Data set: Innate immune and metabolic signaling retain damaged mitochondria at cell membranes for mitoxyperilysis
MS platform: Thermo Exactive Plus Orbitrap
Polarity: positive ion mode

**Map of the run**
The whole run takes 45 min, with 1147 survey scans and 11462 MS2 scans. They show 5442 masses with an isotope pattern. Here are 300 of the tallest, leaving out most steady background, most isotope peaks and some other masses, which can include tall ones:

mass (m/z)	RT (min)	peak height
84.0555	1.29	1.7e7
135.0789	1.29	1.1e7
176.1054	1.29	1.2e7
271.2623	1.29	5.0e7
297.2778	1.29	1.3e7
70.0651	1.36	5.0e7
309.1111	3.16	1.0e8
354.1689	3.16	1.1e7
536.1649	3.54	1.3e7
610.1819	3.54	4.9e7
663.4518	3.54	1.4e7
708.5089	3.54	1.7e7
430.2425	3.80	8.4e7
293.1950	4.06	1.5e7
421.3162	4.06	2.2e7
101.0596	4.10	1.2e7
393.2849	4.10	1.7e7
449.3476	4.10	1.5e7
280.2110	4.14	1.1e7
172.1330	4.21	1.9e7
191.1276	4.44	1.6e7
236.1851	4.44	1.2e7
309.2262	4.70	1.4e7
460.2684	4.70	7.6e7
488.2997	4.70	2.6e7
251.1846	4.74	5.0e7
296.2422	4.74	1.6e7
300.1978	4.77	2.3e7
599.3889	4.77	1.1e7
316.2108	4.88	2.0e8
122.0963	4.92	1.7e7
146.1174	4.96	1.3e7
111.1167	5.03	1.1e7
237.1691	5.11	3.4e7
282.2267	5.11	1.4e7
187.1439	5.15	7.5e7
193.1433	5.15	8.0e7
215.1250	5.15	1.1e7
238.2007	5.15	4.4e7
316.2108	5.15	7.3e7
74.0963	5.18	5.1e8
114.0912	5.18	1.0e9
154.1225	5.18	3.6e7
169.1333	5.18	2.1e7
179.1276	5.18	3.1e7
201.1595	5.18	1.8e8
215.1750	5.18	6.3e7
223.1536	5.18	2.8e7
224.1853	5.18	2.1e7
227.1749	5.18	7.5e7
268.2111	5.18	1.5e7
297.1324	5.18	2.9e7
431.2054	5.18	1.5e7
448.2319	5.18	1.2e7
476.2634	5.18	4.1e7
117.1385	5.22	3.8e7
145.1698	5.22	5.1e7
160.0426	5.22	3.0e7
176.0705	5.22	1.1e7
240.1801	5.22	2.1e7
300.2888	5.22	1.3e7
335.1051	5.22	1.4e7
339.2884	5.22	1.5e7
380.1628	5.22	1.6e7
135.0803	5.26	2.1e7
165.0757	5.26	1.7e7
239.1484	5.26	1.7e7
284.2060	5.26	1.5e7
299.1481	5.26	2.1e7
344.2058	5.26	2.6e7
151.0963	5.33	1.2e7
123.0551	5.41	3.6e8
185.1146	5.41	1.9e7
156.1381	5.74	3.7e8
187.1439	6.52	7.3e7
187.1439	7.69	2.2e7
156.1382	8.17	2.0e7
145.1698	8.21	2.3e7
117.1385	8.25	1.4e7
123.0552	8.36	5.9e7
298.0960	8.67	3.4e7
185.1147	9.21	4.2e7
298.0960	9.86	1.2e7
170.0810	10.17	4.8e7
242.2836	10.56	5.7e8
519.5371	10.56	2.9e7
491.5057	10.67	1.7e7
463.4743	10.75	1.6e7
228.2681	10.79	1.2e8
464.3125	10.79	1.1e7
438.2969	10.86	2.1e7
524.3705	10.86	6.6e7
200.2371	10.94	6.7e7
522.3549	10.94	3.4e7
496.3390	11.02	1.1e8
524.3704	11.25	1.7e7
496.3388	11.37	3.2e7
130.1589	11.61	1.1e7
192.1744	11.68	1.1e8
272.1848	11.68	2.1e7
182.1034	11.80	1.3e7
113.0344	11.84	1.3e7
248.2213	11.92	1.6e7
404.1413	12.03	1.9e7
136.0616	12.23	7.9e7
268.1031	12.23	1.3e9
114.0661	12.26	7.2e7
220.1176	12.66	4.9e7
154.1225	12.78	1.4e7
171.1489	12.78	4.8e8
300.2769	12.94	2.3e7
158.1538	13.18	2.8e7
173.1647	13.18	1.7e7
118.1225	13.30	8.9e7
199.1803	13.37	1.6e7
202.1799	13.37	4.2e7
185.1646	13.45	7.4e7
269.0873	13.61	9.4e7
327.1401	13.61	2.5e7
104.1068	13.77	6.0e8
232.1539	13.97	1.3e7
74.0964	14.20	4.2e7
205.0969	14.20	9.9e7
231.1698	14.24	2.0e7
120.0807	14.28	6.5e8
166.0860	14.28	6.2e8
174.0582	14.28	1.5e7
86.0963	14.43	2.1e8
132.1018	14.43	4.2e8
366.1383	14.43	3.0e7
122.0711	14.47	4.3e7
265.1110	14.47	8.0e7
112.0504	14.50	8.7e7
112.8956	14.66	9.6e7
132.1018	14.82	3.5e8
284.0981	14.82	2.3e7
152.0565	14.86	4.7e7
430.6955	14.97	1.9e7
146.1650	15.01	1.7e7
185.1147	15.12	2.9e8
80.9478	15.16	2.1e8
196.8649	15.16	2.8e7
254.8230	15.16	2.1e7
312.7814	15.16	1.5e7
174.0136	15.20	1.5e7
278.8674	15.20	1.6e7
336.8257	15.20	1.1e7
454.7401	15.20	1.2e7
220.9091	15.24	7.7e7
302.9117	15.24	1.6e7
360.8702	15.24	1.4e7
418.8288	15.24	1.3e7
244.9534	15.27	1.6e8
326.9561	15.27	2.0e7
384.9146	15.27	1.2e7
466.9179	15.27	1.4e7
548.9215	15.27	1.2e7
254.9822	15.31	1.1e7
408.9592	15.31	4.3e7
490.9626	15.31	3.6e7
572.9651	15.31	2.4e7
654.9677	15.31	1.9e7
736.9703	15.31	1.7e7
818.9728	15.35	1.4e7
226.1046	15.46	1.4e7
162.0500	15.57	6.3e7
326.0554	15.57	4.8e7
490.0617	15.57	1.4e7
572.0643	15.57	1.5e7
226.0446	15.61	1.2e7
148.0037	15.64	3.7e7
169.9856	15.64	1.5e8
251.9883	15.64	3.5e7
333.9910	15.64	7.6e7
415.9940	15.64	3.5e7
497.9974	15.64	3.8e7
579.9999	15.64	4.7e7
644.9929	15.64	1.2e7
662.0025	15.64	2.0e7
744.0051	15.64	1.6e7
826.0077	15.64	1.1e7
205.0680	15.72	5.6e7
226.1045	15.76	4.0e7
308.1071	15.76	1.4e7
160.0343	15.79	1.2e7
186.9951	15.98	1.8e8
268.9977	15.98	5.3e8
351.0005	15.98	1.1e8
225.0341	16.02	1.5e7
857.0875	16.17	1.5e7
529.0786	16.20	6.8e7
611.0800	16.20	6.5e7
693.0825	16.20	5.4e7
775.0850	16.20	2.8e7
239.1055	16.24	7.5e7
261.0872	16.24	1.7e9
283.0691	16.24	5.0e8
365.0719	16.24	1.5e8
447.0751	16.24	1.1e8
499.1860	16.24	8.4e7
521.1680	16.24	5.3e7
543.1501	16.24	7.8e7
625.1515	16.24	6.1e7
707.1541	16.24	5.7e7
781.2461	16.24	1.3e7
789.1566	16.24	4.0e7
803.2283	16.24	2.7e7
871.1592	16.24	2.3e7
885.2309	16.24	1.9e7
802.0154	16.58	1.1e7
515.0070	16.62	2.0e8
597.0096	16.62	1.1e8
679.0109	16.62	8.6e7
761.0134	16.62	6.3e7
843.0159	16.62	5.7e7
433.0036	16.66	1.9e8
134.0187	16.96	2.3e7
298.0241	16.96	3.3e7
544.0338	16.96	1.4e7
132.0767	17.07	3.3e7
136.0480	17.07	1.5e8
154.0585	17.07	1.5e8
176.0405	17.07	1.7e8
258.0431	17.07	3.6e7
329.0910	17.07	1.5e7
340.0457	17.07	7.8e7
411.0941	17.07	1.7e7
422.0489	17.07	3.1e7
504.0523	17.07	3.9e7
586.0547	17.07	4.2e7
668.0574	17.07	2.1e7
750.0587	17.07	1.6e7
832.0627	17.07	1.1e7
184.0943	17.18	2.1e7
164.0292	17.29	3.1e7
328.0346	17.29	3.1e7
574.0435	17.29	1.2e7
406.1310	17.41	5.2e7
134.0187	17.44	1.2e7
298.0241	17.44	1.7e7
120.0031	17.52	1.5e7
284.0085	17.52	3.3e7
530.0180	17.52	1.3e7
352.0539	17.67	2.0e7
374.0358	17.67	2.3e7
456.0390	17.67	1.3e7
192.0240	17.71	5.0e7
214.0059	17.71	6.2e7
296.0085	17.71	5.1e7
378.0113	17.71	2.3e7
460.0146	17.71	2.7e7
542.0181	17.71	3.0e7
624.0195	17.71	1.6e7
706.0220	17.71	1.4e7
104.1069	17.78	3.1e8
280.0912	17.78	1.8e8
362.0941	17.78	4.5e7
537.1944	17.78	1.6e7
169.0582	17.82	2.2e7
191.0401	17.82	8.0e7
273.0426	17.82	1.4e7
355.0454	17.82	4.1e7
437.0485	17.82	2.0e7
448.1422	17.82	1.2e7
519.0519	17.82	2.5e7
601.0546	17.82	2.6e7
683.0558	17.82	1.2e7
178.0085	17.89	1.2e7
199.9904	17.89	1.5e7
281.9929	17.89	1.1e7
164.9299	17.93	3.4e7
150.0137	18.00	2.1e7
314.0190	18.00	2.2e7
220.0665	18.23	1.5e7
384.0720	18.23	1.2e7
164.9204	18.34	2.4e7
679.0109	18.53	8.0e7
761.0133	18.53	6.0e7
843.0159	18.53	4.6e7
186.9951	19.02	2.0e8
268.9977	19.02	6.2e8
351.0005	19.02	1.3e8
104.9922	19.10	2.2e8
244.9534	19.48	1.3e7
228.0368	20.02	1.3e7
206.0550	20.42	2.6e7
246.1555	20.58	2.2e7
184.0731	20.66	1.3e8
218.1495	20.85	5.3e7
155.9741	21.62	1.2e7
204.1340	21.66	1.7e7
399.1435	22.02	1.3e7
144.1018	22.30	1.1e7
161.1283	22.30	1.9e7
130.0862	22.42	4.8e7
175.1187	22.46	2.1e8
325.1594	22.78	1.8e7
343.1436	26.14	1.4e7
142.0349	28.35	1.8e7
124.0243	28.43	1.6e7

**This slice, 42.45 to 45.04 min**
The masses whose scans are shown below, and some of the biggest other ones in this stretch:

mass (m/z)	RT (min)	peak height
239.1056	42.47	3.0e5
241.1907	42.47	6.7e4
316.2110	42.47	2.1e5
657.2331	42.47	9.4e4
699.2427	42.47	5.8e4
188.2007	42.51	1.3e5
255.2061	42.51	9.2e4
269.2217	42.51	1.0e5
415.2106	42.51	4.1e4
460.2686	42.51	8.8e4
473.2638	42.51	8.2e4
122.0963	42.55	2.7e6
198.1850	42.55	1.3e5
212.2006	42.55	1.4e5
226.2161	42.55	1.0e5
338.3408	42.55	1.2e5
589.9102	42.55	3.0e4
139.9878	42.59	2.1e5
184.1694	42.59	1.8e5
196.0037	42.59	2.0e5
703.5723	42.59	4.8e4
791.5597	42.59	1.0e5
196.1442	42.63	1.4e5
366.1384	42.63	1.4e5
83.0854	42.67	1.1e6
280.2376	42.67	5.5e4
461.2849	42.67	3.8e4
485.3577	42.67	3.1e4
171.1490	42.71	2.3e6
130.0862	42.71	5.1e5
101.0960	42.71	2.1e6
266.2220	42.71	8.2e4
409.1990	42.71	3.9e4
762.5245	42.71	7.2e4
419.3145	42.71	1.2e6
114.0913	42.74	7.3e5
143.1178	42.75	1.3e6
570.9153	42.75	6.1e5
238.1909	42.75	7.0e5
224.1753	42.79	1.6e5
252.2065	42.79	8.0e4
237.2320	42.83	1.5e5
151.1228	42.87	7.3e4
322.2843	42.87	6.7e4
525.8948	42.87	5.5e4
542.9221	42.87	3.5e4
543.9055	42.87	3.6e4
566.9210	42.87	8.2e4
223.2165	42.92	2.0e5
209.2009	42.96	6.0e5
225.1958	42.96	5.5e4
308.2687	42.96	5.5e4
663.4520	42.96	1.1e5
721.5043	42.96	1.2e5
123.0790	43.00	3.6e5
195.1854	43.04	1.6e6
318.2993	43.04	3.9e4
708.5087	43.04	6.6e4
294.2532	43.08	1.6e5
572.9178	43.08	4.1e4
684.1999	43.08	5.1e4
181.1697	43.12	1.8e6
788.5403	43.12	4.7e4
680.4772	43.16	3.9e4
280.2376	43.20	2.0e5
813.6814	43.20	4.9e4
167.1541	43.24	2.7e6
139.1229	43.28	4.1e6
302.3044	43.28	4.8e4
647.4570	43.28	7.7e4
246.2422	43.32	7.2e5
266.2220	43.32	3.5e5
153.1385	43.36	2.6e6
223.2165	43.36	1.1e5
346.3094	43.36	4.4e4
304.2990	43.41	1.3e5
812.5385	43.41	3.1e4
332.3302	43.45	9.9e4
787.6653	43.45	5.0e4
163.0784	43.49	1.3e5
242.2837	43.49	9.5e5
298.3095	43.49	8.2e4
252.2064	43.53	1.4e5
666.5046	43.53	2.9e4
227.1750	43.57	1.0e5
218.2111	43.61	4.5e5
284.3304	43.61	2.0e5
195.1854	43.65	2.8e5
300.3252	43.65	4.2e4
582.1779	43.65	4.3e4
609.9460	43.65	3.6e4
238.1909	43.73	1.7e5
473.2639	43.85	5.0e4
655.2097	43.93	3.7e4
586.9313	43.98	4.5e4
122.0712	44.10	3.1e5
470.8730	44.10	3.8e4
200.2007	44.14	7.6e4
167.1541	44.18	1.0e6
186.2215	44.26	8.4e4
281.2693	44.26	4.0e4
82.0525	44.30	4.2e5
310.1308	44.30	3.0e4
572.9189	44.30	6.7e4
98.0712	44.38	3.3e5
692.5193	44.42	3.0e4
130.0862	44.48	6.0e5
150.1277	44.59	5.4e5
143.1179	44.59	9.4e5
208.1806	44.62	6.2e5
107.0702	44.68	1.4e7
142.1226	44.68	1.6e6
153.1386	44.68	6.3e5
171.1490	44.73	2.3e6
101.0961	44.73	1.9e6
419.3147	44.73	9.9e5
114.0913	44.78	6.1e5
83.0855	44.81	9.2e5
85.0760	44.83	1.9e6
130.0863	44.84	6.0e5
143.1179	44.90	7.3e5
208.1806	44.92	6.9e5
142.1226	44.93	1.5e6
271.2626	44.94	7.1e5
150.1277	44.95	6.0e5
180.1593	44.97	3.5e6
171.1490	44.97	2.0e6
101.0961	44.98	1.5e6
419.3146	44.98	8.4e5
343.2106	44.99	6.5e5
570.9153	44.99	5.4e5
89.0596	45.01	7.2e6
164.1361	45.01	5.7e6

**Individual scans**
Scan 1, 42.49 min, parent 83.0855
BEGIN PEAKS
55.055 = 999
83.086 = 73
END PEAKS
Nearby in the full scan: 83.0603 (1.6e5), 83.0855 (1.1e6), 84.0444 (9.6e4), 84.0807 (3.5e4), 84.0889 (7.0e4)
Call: Composition C6H11+; not identified further. Confidence 0.99.
Assigned peaks: 83.086 precursor | 55.055 C4H7+ (C2H4 lost)

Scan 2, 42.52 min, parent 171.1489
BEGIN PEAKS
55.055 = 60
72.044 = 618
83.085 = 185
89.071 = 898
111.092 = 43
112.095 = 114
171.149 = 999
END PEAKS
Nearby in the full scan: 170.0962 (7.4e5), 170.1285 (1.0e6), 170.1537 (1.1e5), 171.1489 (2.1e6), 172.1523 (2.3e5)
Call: Likely formula C9H18N2O ([M+H]+, ion C9H19N2O+). Confidence 0.91.
Assigned peaks: 171.149 precursor | 111.092 C6H11N2+ (C3H8O lost) | 89.071 C3H9N2O+ (C6H10 lost) | 83.085 C6H11+ (C3H8N2O lost) | 72.044 C3H6NO+ (C6H13N lost) | 55.055 C4H7+ (C5H12N2O lost)
Chance of each structure for C9H18N2O [M+H]+: 28% 3-Cyclohexyl-1,1-dimethylurea, CN(C)C(=O)NC1CCCCC1 | 72% not listed

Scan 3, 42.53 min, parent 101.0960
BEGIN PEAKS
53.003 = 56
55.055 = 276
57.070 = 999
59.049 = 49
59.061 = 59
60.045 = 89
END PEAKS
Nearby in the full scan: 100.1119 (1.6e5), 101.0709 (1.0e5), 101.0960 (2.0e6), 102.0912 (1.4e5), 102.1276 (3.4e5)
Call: Likely formula C6H12O ([M+H]+, ion C6H13O+). Confidence 0.91. Class: Organooxygen compounds.
Assigned peaks: 59.049 C3H7O+ (C3H6 lost) | 57.070 C4H9+ (C2H4O lost) | 55.055 C4H7+ (C2H6O lost)
Chance of each structure: 16% n-Butyl vinyl ether, C=COCCCC as [M+H]+ | 4% 2-Butoxyethanol, CCCCOCCO as [M+H-H2O]+ | 4% 1-ethenoxy-2-methylpropane, C=COCC(C)C as [M+H]+ | 3% 3-methylpentanal, CCC(C)CC=O as [M+H]+ | 3% 3,3-Dimethylbutyraldehyde, CC(C)(C)CC=O as [M+H]+ | 70% not listed

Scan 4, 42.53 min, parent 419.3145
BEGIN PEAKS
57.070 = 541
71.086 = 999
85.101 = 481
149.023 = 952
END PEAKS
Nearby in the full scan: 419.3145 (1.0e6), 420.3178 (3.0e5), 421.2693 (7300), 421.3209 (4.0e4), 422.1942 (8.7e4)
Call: Formula only (level 4): ion C26H43O4+; adduct uncertain.
Assigned peaks: 149.023 C8H5O3+ | 85.101 C6H13+ | 71.086 C5H11+ | 57.070 C4H9+

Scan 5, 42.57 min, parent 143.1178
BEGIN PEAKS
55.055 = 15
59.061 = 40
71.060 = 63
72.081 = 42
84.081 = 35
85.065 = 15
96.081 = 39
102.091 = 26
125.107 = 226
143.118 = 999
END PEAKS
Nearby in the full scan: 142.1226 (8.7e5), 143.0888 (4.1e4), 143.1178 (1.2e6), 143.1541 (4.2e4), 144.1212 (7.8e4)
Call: Composition C7H15N2O+; not identified further. Confidence 0.92.
Assigned peaks: 143.118 precursor | 125.107 C7H13N2+ (H2O lost) | 102.091 C5H12NO+ (C2H3N lost) | 96.081 C6H10N+ (CH5NO lost) | 85.065 C5H9O+ (C2H6N2 lost) | 84.081 C5H10N+ (C2H5NO lost) | 72.081 C4H10N+ (C3H5NO lost) | 71.060 C3H7N2+ (C4H8O lost) | 59.061 C2H7N2+ (C5H8O lost) | 55.055 C4H7+ (C3H8N2O lost)

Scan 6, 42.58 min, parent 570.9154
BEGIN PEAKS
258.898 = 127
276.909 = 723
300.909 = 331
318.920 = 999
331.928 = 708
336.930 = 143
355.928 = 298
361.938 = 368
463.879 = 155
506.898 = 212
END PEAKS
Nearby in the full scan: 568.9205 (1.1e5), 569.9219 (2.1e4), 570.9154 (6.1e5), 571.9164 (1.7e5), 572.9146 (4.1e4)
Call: Likely inorganic or metal-containing ion. Confidence 0.80.

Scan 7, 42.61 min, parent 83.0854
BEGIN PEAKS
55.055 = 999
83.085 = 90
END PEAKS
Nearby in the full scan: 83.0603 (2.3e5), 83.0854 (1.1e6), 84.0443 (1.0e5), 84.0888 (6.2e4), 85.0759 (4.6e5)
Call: Composition C6H11+; not identified further. Confidence 0.99.
Assigned peaks: 83.085 precursor | 55.055 C4H7+ (C2H4 lost)

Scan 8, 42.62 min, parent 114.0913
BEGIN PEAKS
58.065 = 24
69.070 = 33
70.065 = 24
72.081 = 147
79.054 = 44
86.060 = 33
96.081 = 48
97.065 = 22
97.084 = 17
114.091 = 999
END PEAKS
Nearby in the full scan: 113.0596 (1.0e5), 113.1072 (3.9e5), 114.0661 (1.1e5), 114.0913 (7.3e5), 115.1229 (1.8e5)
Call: Composition C6H12NO+; not identified further. Confidence 1.00.
Assigned peaks: 114.091 precursor | 97.065 C6H9O+ (NH3 lost) | 96.081 C6H10N+ (H2O lost) | 86.060 C4H8NO+ (C2H4 lost) | 79.054 C6H7+ (H2O + NH3 lost) | 72.081 C4H10N+ (C2H2O lost) | 70.065 C4H8N+ (C2H4O lost) | 69.070 C5H9+ (CH3NO lost) | 58.065 C3H8N+ (C3H4O lost)

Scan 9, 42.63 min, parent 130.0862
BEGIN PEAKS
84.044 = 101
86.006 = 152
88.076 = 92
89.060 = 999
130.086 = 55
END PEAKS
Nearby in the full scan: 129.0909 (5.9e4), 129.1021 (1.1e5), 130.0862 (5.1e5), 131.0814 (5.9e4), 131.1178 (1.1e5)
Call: Composition C6H12NO2+; not identified further. Confidence 0.98.
Assigned peaks: 130.086 precursor | 89.060 C4H9O2+ (C2H3N lost) | 88.076 C4H10NO+ (C2H2O lost) | 84.044 C4H6NO+ (C2H6O lost)

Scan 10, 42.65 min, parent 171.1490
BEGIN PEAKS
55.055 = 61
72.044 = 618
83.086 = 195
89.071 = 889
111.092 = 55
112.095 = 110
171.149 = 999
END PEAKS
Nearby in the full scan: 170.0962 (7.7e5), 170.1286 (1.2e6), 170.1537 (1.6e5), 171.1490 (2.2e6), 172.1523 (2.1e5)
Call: Likely formula C9H18N2O ([M+H]+, ion C9H19N2O+). Confidence 0.91.
Assigned peaks: 171.149 precursor | 111.092 C6H11N2+ (C3H8O lost) | 89.071 C3H9N2O+ (C6H10 lost) | 83.086 C6H11+ (C3H8N2O lost) | 72.044 C3H6NO+ (C6H13N lost) | 55.055 C4H7+ (C5H12N2O lost)
Chance of each structure for C9H18N2O [M+H]+: 28% 3-Cyclohexyl-1,1-dimethylurea, CN(C)C(=O)NC1CCCCC1 | 72% not listed

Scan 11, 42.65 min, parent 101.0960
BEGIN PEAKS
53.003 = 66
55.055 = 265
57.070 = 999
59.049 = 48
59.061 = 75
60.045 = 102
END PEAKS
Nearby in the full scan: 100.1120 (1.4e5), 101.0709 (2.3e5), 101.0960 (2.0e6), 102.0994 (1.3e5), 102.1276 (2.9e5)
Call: Likely formula C6H12O ([M+H]+, ion C6H13O+). Confidence 0.91. Class: Organooxygen compounds.
Assigned peaks: 59.049 C3H7O+ (C3H6 lost) | 57.070 C4H9+ (C2H4O lost) | 55.055 C4H7+ (C2H6O lost)
Chance of each structure: 16% n-Butyl vinyl ether, C=COCCCC as [M+H]+ | 4% 2-Butoxyethanol, CCCCOCCO as [M+H-H2O]+ | 4% 1-ethenoxy-2-methylpropane, C=COCC(C)C as [M+H]+ | 3% 3-methylpentanal, CCC(C)CC=O as [M+H]+ | 3% 3,3-Dimethylbutyraldehyde, CC(C)(C)CC=O as [M+H]+ | 70% not listed

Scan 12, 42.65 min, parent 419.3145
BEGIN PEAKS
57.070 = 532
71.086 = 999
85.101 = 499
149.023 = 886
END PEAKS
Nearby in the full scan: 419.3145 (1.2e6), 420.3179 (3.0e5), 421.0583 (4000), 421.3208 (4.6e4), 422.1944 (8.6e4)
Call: Precursor ion composition C26H43O4+; no structure assigned.
Assigned peaks: 149.023 C8H5O3+ | 85.101 C6H13+ | 71.086 C5H11+ | 57.070 C4H9+

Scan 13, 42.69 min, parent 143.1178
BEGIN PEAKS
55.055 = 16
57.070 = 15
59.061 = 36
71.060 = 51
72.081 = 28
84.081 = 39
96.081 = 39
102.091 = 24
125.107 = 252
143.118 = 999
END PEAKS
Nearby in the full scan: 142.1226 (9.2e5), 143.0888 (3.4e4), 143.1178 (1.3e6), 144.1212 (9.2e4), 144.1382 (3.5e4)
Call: Composition C7H15N2O+; not identified further. Confidence 0.92.
Assigned peaks: 143.118 precursor | 125.107 C7H13N2+ (H2O lost) | 102.091 C5H12NO+ (C2H3N lost) | 96.081 C6H10N+ (CH5NO lost) | 84.081 C5H10N+ (C2H5NO lost) | 72.081 C4H10N+ (C3H5NO lost) | 71.060 C3H7N2+ (C4H8O lost) | 59.061 C2H7N2+ (C5H8O lost) | 57.070 C4H9+ (C3H6N2O lost) | 55.055 C4H7+ (C3H8N2O lost)

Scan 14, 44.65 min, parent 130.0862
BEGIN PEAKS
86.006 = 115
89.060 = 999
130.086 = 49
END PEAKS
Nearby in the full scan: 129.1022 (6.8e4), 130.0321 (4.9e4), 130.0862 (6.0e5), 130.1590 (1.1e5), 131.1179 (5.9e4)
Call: Composition C6H12NO2+; not identified further. Confidence 0.98.
Assigned peaks: 130.086 precursor | 89.060 C4H9O2+ (C2H3N lost)

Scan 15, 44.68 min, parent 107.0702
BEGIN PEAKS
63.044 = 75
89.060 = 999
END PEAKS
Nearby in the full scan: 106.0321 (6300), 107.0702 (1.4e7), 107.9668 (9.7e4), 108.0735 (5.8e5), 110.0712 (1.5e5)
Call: Composition C4H11O3+; not identified further. Confidence 0.99.
Assigned peaks: 89.060 C4H9O2+ (H2O lost) | 63.044 C2H7O2+ (C2H4O lost)
Chance of each structure for C4H10O3 [M+H]+: 11% Diethylene glycol, OCCOCCO | 8% 1,2,4-Butanetriol, OCCC(O)CO | 4% 3-methoxypropane-1,2-diol, COCC(O)CO | 77% not listed

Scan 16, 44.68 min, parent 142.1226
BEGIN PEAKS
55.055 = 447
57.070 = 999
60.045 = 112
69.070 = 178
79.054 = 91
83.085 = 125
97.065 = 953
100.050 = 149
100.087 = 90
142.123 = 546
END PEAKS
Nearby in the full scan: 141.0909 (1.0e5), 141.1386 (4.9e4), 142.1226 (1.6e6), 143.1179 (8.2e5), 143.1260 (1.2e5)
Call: Composition C8H16NO+; not identified further. Confidence 0.96.
Assigned peaks: 142.123 precursor | 97.065 C6H9O+ (C2H7N lost) | 83.085 C6H11+ (C2H5NO lost) | 79.054 C6H7+ | 69.070 C5H9+ (C3H7NO lost) | 60.045 C2H6NO+ (C6H10 lost) | 57.070 C4H9+ (C4H7NO lost) | 55.055 C4H7+ (C4H9NO lost)

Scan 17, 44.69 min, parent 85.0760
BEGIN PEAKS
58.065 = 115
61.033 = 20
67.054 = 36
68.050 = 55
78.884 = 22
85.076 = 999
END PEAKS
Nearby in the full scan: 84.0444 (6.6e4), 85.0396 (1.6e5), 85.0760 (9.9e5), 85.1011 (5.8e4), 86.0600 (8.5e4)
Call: Composition C4H9N2+; not identified further. Confidence 0.99.
Assigned peaks: 85.076 precursor | 68.050 C4H6N+ (NH3 lost) | 58.065 C3H8N+ (HCN lost)

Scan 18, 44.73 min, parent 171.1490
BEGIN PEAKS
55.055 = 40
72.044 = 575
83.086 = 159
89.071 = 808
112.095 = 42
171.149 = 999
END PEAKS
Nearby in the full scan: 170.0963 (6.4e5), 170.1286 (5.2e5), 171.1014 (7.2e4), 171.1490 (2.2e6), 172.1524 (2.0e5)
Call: Likely formula C9H18N2O ([M+H]+, ion C9H19N2O+). Confidence 0.91.
Assigned peaks: 171.149 precursor | 89.071 C3H9N2O+ (C6H10 lost) | 83.086 C6H11+ (C3H8N2O lost) | 72.044 C3H6NO+ (C6H13N lost) | 55.055 C4H7+ (C5H12N2O lost)
Chance of each structure for C9H18N2O [M+H]+: 28% 3-Cyclohexyl-1,1-dimethylurea, CN(C)C(=O)NC1CCCCC1 | 72% not listed

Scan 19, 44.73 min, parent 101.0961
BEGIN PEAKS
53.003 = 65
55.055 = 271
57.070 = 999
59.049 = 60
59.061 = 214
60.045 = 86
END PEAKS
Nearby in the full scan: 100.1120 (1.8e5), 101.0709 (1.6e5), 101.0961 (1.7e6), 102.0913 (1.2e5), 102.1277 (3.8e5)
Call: Likely formula C6H12O ([M+H]+, ion C6H13O+). Confidence 0.91. Class: Organooxygen compounds.
Assigned peaks: 59.049 C3H7O+ (C3H6 lost) | 57.070 C4H9+ (C2H4O lost) | 55.055 C4H7+ (C2H6O lost)
Chance of each structure: 16% n-Butyl vinyl ether, C=COCCCC as [M+H]+ | 4% 2-Butoxyethanol, CCCCOCCO as [M+H-H2O]+ | 4% 1-ethenoxy-2-methylpropane, C=COCC(C)C as [M+H]+ | 3% 3-methylpentanal, CCC(C)CC=O as [M+H]+ | 3% 3,3-Dimethylbutyraldehyde, CC(C)(C)CC=O as [M+H]+ | 70% not listed

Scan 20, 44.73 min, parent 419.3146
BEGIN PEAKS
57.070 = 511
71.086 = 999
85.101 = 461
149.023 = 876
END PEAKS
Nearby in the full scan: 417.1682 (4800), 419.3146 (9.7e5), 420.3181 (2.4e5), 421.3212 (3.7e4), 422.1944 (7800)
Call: The ion is best explained as C26H43O4+.
Assigned peaks: 149.023 C8H5O3+ | 85.101 C6H13+ | 71.086 C5H11+ | 57.070 C4H9+

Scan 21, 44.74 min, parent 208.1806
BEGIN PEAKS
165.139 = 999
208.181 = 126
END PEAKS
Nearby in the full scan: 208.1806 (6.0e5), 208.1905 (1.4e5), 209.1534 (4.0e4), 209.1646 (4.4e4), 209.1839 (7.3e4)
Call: Composition C12H22N3+; not identified further. Confidence 0.92.
Assigned peaks: 208.181 precursor | 165.139 C10H17N2+ (C2H5N lost)

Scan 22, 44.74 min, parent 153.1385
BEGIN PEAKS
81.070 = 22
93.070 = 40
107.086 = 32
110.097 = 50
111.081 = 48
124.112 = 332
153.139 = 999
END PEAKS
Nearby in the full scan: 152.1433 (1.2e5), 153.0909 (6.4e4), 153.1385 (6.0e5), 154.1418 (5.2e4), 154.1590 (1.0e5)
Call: Composition C9H17N2+; not identified further. Confidence 0.98.
Assigned peaks: 153.139 precursor | 124.112 C8H14N+ (CH3N lost) | 110.097 C7H12N+ (C2H5N lost) | 107.086 C8H11+ (CH6N2 lost) | 93.070 C7H9+ (C2H8N2 lost) | 81.070 C6H9+ (C3H8N2 lost)

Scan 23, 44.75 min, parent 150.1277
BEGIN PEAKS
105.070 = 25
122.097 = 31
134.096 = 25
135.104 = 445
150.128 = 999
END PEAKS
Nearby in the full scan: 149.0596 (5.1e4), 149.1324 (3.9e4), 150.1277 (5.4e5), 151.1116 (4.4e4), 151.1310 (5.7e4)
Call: Composition C10H16N+; not identified further. Confidence 0.99.
Assigned peaks: 150.128 precursor | 135.104 C9H13N+• | 134.096 C9H12N+ (CH4 lost) | 122.097 C8H12N+ (C2H4 lost) | 105.070 C8H9+ (C2H7N lost)

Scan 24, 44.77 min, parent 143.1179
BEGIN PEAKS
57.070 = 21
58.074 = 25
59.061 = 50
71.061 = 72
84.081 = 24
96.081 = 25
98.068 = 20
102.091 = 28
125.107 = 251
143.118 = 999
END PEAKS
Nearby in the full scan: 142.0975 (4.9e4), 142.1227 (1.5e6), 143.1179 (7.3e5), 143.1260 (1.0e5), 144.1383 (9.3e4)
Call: Composition C7H15N2O+; not identified further. Confidence 0.92.
Assigned peaks: 143.118 precursor | 125.107 C7H13N2+ (H2O lost) | 102.091 C5H12NO+ (C2H3N lost) | 96.081 C6H10N+ (CH5NO lost) | 84.081 C5H10N+ (C2H5NO lost) | 71.061 C3H7N2+ (C4H8O lost) | 59.061 C2H7N2+ (C5H8O lost) | 57.070 C4H9+ (C3H6N2O lost)

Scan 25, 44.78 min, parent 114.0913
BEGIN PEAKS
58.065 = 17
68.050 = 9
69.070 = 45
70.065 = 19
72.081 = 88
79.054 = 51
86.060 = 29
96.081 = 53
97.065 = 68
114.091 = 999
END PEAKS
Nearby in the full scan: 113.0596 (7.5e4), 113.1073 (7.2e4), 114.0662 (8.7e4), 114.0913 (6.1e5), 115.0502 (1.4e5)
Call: Composition C6H12NO+; not identified further. Confidence 1.00.
Assigned peaks: 114.091 precursor | 97.065 C6H9O+ (NH3 lost) | 96.081 C6H10N+ (H2O lost) | 86.060 C4H8NO+ (C2H4 lost) | 79.054 C6H7+ (H2O + NH3 lost) | 72.081 C4H10N+ (C2H2O lost) | 70.065 C4H8N+ (C2H4O lost) | 69.070 C5H9+ (CH3NO lost) | 68.050 C4H6N+ (C2H6O lost) | 58.065 C3H8N+ (C3H4O lost)

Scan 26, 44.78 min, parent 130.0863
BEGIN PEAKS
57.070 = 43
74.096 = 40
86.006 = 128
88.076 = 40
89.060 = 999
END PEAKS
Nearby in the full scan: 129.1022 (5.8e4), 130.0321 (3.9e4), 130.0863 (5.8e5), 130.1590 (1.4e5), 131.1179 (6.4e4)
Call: Composition C6H12NO2+; not identified further. Confidence 0.98.
Assigned peaks: 89.060 C4H9O2+ (C2H3N lost) | 88.076 C4H10NO+ (C2H2O lost) | 74.096 C4H12N+ (C2O2 lost) | 57.070 C4H9+ (C2H3NO2 lost)

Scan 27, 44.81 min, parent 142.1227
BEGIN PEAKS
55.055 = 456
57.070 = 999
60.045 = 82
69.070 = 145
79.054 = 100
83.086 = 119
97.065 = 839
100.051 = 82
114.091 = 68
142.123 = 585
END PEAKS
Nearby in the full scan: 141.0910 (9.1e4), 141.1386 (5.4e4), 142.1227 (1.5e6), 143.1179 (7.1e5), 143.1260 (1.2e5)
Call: Composition C8H16NO+; not identified further. Confidence 0.96.
Assigned peaks: 142.123 precursor | 114.091 C6H12NO+ (C2H4 lost) | 97.065 C6H9O+ (C2H7N lost) | 83.086 C6H11+ (C2H5NO lost) | 79.054 C6H7+ | 69.070 C5H9+ (C3H7NO lost) | 60.045 C2H6NO+ (C6H10 lost) | 57.070 C4H9+ (C4H7NO lost) | 55.055 C4H7+ (C4H9NO lost)

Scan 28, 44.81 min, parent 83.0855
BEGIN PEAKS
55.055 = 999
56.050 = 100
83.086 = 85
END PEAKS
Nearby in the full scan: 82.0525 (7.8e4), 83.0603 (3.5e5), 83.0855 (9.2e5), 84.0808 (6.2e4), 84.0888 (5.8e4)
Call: Composition C6H11+; not identified further. Confidence 0.99.
Assigned peaks: 83.086 precursor | 55.055 C4H7+ (C2H4 lost)

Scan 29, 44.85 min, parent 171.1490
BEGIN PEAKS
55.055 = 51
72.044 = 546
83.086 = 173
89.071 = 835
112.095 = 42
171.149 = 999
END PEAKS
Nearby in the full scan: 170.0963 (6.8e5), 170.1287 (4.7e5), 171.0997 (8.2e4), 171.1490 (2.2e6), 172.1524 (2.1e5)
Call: Likely formula C9H18N2O ([M+H]+, ion C9H19N2O+). Confidence 0.91.
Assigned peaks: 171.149 precursor | 89.071 C3H9N2O+ (C6H10 lost) | 83.086 C6H11+ (C3H8N2O lost) | 72.044 C3H6NO+ (C6H13N lost) | 55.055 C4H7+ (C5H12N2O lost)
Chance of each structure for C9H18N2O [M+H]+: 28% 3-Cyclohexyl-1,1-dimethylurea, CN(C)C(=O)NC1CCCCC1 | 72% not listed

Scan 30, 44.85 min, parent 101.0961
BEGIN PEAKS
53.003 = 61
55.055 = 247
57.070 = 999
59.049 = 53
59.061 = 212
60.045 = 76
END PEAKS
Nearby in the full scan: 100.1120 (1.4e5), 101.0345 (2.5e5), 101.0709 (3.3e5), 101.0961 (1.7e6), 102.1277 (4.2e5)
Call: Likely formula C6H12O ([M+H]+, ion C6H13O+). Confidence 0.91. Class: Organooxygen compounds.
Assigned peaks: 59.049 C3H7O+ (C3H6 lost) | 57.070 C4H9+ (C2H4O lost) | 55.055 C4H7+ (C2H6O lost)
Chance of each structure: 16% n-Butyl vinyl ether, C=COCCCC as [M+H]+ | 4% 2-Butoxyethanol, CCCCOCCO as [M+H-H2O]+ | 4% 1-ethenoxy-2-methylpropane, C=COCC(C)C as [M+H]+ | 3% 3-methylpentanal, CCC(C)CC=O as [M+H]+ | 3% 3,3-Dimethylbutyraldehyde, CC(C)(C)CC=O as [M+H]+ | 70% not listed

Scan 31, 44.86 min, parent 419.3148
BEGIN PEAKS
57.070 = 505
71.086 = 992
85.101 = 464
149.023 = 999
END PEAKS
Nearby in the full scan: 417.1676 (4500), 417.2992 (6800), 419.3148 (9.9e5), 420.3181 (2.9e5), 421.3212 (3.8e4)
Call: Level 4: C26H43O4+.
Assigned peaks: 149.023 C8H5O3+ | 85.101 C6H13+ | 71.086 C5H11+ | 57.070 C4H9+

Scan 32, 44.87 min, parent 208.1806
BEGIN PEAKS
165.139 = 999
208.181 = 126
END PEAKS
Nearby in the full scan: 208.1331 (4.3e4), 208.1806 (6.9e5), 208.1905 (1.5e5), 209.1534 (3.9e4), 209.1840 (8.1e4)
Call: Composition C12H22N3+; not identified further. Confidence 0.92.
Assigned peaks: 208.181 precursor | 165.139 C10H17N2+ (C2H5N lost)

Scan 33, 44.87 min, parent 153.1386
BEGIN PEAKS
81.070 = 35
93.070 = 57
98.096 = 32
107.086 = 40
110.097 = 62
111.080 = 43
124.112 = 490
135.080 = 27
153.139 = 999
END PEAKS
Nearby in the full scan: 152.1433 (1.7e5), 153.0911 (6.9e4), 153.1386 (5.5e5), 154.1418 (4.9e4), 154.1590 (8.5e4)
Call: Composition C9H17N2+; not identified further. Confidence 0.98.
Assigned peaks: 153.139 precursor | 124.112 C8H14N+ (CH3N lost) | 110.097 C7H12N+ (C2H5N lost) | 107.086 C8H11+ (CH6N2 lost) | 98.096 C6H12N+ (C3H5N lost) | 93.070 C7H9+ (C2H8N2 lost) | 81.070 C6H9+ (C3H8N2 lost)

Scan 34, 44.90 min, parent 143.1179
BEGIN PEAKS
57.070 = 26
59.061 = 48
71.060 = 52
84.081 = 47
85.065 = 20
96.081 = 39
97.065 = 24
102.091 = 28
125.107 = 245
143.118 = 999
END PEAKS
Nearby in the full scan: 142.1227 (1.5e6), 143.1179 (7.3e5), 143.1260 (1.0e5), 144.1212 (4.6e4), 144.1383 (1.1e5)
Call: Composition C7H15N2O+; not identified further. Confidence 0.92.
Assigned peaks: 143.118 precursor | 125.107 C7H13N2+ (H2O lost) | 102.091 C5H12NO+ (C2H3N lost) | 97.065 C6H9O+ (CH6N2 lost) | 96.081 C6H10N+ (CH5NO lost) | 85.065 C5H9O+ (C2H6N2 lost) | 84.081 C5H10N+ (C2H5NO lost) | 71.060 C3H7N2+ (C4H8O lost) | 59.061 C2H7N2+ (C5H8O lost) | 57.070 C4H9+ (C3H6N2O lost)

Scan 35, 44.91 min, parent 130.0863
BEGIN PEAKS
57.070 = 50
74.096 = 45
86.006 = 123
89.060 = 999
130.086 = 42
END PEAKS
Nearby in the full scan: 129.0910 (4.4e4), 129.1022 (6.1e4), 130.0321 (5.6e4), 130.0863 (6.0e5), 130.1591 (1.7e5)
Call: Composition C6H12NO2+; not identified further. Confidence 0.98.
Assigned peaks: 130.086 precursor | 89.060 C4H9O2+ (C2H3N lost) | 74.096 C4H12N+ (C2O2 lost) | 57.070 C4H9+ (C2H3NO2 lost)

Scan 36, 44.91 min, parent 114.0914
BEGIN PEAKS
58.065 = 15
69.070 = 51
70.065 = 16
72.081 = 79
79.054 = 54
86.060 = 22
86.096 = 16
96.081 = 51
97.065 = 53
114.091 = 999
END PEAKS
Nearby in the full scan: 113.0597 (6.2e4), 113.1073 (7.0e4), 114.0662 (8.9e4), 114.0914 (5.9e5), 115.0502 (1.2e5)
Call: Composition C6H12NO+; not identified further. Confidence 1.00.
Assigned peaks: 114.091 precursor | 97.065 C6H9O+ (NH3 lost) | 96.081 C6H10N+ (H2O lost) | 86.096 C5H12N+ (CO lost) | 86.060 C4H8NO+ (C2H4 lost) | 79.054 C6H7+ (H2O + NH3 lost) | 72.081 C4H10N+ (C2H2O lost) | 70.065 C4H8N+ (C2H4O lost) | 69.070 C5H9+ (CH3NO lost) | 58.065 C3H8N+ (C3H4O lost)

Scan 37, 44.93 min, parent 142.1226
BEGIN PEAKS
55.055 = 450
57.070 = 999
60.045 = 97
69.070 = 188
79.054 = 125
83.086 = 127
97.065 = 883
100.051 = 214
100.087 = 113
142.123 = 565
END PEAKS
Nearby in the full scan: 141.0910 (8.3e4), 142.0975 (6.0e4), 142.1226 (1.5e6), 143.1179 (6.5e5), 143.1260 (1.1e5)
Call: Composition C8H16NO+; not identified further. Confidence 0.96.
Assigned peaks: 142.123 precursor | 97.065 C6H9O+ (C2H7N lost) | 83.086 C6H11+ (C2H5NO lost) | 79.054 C6H7+ | 69.070 C5H9+ (C3H7NO lost) | 60.045 C2H6NO+ (C6H10 lost) | 57.070 C4H9+ (C4H7NO lost) | 55.055 C4H7+ (C4H9NO lost)

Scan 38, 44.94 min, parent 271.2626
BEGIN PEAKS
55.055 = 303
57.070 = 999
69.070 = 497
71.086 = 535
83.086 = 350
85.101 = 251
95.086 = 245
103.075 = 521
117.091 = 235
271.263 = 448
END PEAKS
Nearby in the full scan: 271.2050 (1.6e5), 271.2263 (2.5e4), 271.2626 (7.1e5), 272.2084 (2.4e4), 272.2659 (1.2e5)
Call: Likely formula C17H34O2 ([M+H]+, ion C17H35O2+). Confidence 0.97. Class: Fatty Acyls.
Assigned peaks: 271.263 precursor | 117.091 C6H13O2+ (C11H22 lost) | 103.075 C5H11O2+ (C12H24 lost) | 95.086 C7H11+ | 85.101 C6H13+ (C11H22O2 lost) | 83.086 C6H11+ (C11H24O2 lost) | 71.086 C5H11+ | 69.070 C5H9+ | 57.070 C4H9+ | 55.055 C4H7+
Chance of each structure for C17H34O2 [M+H]+: 19% Methyl hexadecanoate, CCCCCCCCCCCCCCCC(=O)OC | 81% not listed

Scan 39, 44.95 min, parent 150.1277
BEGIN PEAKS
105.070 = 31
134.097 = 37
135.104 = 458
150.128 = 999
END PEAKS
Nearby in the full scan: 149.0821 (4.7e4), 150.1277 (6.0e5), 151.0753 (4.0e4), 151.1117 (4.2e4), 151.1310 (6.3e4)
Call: Composition C10H16N+; not identified further. Confidence 0.99.
Assigned peaks: 150.128 precursor | 135.104 C9H13N+• | 134.097 C9H12N+ (CH4 lost) | 105.070 C8H9+ (C2H7N lost)

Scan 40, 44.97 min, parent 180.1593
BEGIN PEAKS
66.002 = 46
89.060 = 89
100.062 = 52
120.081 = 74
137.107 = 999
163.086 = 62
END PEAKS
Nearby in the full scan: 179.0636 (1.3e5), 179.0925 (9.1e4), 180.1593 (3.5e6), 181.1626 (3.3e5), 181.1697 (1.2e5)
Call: No confident match or formula.

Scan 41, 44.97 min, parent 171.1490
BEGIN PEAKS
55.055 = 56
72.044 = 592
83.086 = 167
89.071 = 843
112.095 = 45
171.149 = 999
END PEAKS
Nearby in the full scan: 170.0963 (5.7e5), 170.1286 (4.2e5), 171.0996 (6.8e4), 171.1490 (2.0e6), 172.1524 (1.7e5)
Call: Likely formula C9H18N2O ([M+H]+, ion C9H19N2O+). Confidence 0.91.
Assigned peaks: 171.149 precursor | 89.071 C3H9N2O+ (C6H10 lost) | 83.086 C6H11+ (C3H8N2O lost) | 72.044 C3H6NO+ (C6H13N lost) | 55.055 C4H7+ (C5H12N2O lost)
Chance of each structure for C9H18N2O [M+H]+: 28% 3-Cyclohexyl-1,1-dimethylurea, CN(C)C(=O)NC1CCCCC1 | 72% not listed

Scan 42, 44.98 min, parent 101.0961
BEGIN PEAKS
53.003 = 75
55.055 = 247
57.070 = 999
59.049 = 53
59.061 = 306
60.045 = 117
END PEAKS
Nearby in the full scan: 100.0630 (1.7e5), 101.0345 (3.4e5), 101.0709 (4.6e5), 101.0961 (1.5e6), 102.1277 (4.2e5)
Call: Likely formula C6H12O ([M+H]+, ion C6H13O+). Confidence 0.91. Class: Organooxygen compounds.
Assigned peaks: 59.049 C3H7O+ (C3H6 lost) | 57.070 C4H9+ (C2H4O lost) | 55.055 C4H7+ (C2H6O lost)
Chance of each structure: 16% n-Butyl vinyl ether, C=COCCCC as [M+H]+ | 4% 2-Butoxyethanol, CCCCOCCO as [M+H-H2O]+ | 4% 1-ethenoxy-2-methylpropane, C=COCC(C)C as [M+H]+ | 3% 3-methylpentanal, CCC(C)CC=O as [M+H]+ | 3% 3,3-Dimethylbutyraldehyde, CC(C)(C)CC=O as [M+H]+ | 70% not listed

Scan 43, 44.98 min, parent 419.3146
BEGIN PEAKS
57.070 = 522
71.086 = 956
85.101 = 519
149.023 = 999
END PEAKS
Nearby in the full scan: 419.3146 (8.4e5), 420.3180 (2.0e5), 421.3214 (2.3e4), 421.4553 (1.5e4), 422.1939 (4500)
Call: Level 4: C26H43O4+.
Assigned peaks: 149.023 C8H5O3+ | 85.101 C6H13+ | 71.086 C5H11+ | 57.070 C4H9+

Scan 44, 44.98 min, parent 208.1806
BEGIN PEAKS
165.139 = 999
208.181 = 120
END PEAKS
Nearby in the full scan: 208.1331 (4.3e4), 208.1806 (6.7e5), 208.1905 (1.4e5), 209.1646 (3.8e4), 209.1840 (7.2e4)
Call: Composition C12H22N3+; not identified further. Confidence 0.92.
Assigned peaks: 208.181 precursor | 165.139 C10H17N2+ (C2H5N lost)

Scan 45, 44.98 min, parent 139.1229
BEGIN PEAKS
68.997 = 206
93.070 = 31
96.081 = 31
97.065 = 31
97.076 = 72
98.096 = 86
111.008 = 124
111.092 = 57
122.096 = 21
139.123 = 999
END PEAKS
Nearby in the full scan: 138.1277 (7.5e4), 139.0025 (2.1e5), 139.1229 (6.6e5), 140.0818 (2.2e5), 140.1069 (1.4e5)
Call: Tentative composition C8H15N2+.

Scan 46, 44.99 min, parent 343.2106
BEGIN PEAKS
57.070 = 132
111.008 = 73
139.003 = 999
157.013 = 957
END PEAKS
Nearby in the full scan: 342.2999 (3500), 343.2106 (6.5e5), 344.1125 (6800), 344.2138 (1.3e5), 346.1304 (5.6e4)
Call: [M+H]+ of C18H30O6; a weak lead is tributyl (Z)-prop-1-ene-1,2,3-tricarboxylate, CCCCOC(=O)C=C(CC(=O)OCCCC)C(=O)OCCCC or something close to it. Confidence 0.53. Class: Carboxylic acids and derivatives.
Assigned peaks: 157.013 C6H5O5+ (C12H26O lost) | 111.008 C5H3O3+ | 57.070 C4H9+

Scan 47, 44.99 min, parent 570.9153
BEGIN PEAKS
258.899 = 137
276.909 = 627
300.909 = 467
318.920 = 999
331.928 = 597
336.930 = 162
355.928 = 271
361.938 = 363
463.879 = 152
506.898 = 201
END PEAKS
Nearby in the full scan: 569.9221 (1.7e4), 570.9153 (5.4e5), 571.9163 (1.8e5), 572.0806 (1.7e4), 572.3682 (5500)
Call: Likely inorganic or metal-containing ion. Confidence 0.80.

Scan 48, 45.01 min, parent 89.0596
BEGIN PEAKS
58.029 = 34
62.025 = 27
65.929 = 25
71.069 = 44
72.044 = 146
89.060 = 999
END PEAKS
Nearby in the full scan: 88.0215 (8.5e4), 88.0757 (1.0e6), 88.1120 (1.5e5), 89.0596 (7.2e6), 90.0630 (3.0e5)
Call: Tentative composition C4H9O2+.

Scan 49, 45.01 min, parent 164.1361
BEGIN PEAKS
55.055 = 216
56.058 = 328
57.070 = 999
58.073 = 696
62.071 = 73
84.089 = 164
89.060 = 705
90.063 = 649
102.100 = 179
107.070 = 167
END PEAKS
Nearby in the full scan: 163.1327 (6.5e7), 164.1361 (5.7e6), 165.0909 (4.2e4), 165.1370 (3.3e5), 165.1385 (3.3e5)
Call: Unassigned.

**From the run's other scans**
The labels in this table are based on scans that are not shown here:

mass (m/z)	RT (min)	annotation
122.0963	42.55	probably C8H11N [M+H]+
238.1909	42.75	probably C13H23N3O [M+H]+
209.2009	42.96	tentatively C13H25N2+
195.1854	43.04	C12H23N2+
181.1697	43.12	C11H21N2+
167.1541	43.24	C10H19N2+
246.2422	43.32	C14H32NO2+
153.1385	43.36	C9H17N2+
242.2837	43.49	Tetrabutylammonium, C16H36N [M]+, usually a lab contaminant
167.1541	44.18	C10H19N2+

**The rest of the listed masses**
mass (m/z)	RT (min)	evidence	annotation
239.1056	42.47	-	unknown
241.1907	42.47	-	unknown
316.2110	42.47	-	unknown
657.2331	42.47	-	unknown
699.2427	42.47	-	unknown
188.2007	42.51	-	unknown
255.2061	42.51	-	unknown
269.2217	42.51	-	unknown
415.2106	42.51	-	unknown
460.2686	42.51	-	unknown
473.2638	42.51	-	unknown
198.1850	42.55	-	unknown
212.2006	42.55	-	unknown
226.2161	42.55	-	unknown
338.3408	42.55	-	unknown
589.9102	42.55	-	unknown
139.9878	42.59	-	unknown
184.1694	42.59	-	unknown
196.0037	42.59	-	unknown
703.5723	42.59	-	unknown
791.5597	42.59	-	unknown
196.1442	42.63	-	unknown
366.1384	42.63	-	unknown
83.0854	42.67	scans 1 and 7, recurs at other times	C6H11+ (perhaps background, or a peak's tail)
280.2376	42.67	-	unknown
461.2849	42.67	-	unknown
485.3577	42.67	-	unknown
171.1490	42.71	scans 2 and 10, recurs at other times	probably C9H18N2O [M+H]+ (perhaps background, or a peak's tail)
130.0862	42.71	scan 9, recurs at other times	C6H12NO2+ (perhaps background, or a peak's tail)
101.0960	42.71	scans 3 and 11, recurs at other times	probably C6H12O [M+H]+ (perhaps background, or a peak's tail)
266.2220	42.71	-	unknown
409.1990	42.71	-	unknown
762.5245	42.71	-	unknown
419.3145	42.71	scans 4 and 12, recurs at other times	C26H43O4+ (perhaps background, or a peak's tail)
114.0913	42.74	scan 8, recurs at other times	C6H12NO+ (perhaps background, or a peak's tail)
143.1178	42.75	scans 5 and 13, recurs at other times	C7H15N2O+ (perhaps background, or a peak's tail)
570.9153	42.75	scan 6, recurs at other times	probably an inorganic or metal-containing ion (perhaps background, or a peak's tail)
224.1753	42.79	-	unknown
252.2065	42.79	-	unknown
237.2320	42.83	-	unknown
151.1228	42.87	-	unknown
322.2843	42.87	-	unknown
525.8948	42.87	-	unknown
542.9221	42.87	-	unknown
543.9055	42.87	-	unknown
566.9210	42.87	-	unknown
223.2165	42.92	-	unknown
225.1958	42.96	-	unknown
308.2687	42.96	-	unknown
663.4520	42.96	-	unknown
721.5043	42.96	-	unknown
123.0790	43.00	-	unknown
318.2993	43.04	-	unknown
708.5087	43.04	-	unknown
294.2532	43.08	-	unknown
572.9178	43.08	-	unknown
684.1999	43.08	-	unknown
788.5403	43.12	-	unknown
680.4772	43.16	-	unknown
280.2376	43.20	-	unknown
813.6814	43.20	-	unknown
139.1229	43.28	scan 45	tentatively C8H15N2+
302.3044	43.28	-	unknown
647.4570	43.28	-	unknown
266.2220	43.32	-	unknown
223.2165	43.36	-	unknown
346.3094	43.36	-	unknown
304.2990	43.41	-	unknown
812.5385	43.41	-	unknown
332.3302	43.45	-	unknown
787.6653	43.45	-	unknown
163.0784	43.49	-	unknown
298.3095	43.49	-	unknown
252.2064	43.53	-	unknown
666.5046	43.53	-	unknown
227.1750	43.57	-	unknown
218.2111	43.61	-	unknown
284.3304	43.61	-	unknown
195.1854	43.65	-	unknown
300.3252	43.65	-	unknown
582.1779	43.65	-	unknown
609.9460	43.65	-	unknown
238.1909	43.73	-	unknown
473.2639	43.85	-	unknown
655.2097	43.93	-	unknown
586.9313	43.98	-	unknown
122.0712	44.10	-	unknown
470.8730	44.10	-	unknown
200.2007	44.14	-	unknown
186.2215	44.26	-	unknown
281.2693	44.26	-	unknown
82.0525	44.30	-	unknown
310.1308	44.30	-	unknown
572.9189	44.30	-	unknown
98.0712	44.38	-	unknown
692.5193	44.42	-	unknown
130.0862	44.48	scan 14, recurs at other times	C6H12NO2+ (perhaps background, or a peak's tail)
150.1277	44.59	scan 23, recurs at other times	C10H16N+ (perhaps background, or a peak's tail)
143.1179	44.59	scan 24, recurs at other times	C7H15N2O+ (perhaps background, or a peak's tail)
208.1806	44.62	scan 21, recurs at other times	C12H22N3+ (perhaps background, or a peak's tail)
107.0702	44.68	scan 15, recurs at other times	C4H11O3+ (perhaps background, or a peak's tail)
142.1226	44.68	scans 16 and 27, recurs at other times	C8H16NO+ (perhaps background, or a peak's tail)
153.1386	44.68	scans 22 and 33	C9H17N2+
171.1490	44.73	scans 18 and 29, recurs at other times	probably C9H18N2O [M+H]+ (perhaps background, or a peak's tail)
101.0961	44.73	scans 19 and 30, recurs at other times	probably C6H12O [M+H]+ (perhaps background, or a peak's tail)
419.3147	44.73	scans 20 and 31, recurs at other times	C26H43O4+ (perhaps background, or a peak's tail)
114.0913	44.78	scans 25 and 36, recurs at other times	C6H12NO+ (perhaps background, or a peak's tail)
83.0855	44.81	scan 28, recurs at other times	C6H11+ (perhaps background, or a peak's tail)
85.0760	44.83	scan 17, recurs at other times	C4H9N2+ (perhaps background, or a peak's tail)
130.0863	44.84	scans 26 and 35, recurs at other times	C6H12NO2+ (perhaps background, or a peak's tail)
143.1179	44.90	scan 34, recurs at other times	C7H15N2O+ (perhaps background, or a peak's tail)
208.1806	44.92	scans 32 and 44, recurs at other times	C12H22N3+ (perhaps background, or a peak's tail)
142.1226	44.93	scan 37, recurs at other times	C8H16NO+ (perhaps background, or a peak's tail)
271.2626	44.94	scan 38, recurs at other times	probably C17H34O2 [M+H]+ (perhaps background, or a peak's tail)
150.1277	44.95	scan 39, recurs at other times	C10H16N+ (perhaps background, or a peak's tail)
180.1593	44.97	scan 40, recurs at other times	unknown (perhaps background, or a peak's tail)
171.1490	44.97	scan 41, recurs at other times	probably C9H18N2O [M+H]+ (perhaps background, or a peak's tail)
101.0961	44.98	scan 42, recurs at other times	probably C6H12O [M+H]+ (perhaps background, or a peak's tail)
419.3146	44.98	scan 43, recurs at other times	C26H43O4+ (perhaps background, or a peak's tail)
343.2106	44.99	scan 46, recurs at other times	tentatively tributyl (Z)-prop-1-ene-1,2,3-tricarboxylate or an isomer, C18H30O6 [M+H]+, usually a lab contaminant (perhaps background, or a peak's tail)
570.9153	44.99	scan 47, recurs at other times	probably an inorganic or metal-containing ion (perhaps background, or a peak's tail)
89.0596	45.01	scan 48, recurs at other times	tentatively C4H9O2+ (perhaps background, or a peak's tail)
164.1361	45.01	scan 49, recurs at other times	unknown (perhaps background, or a peak's tail)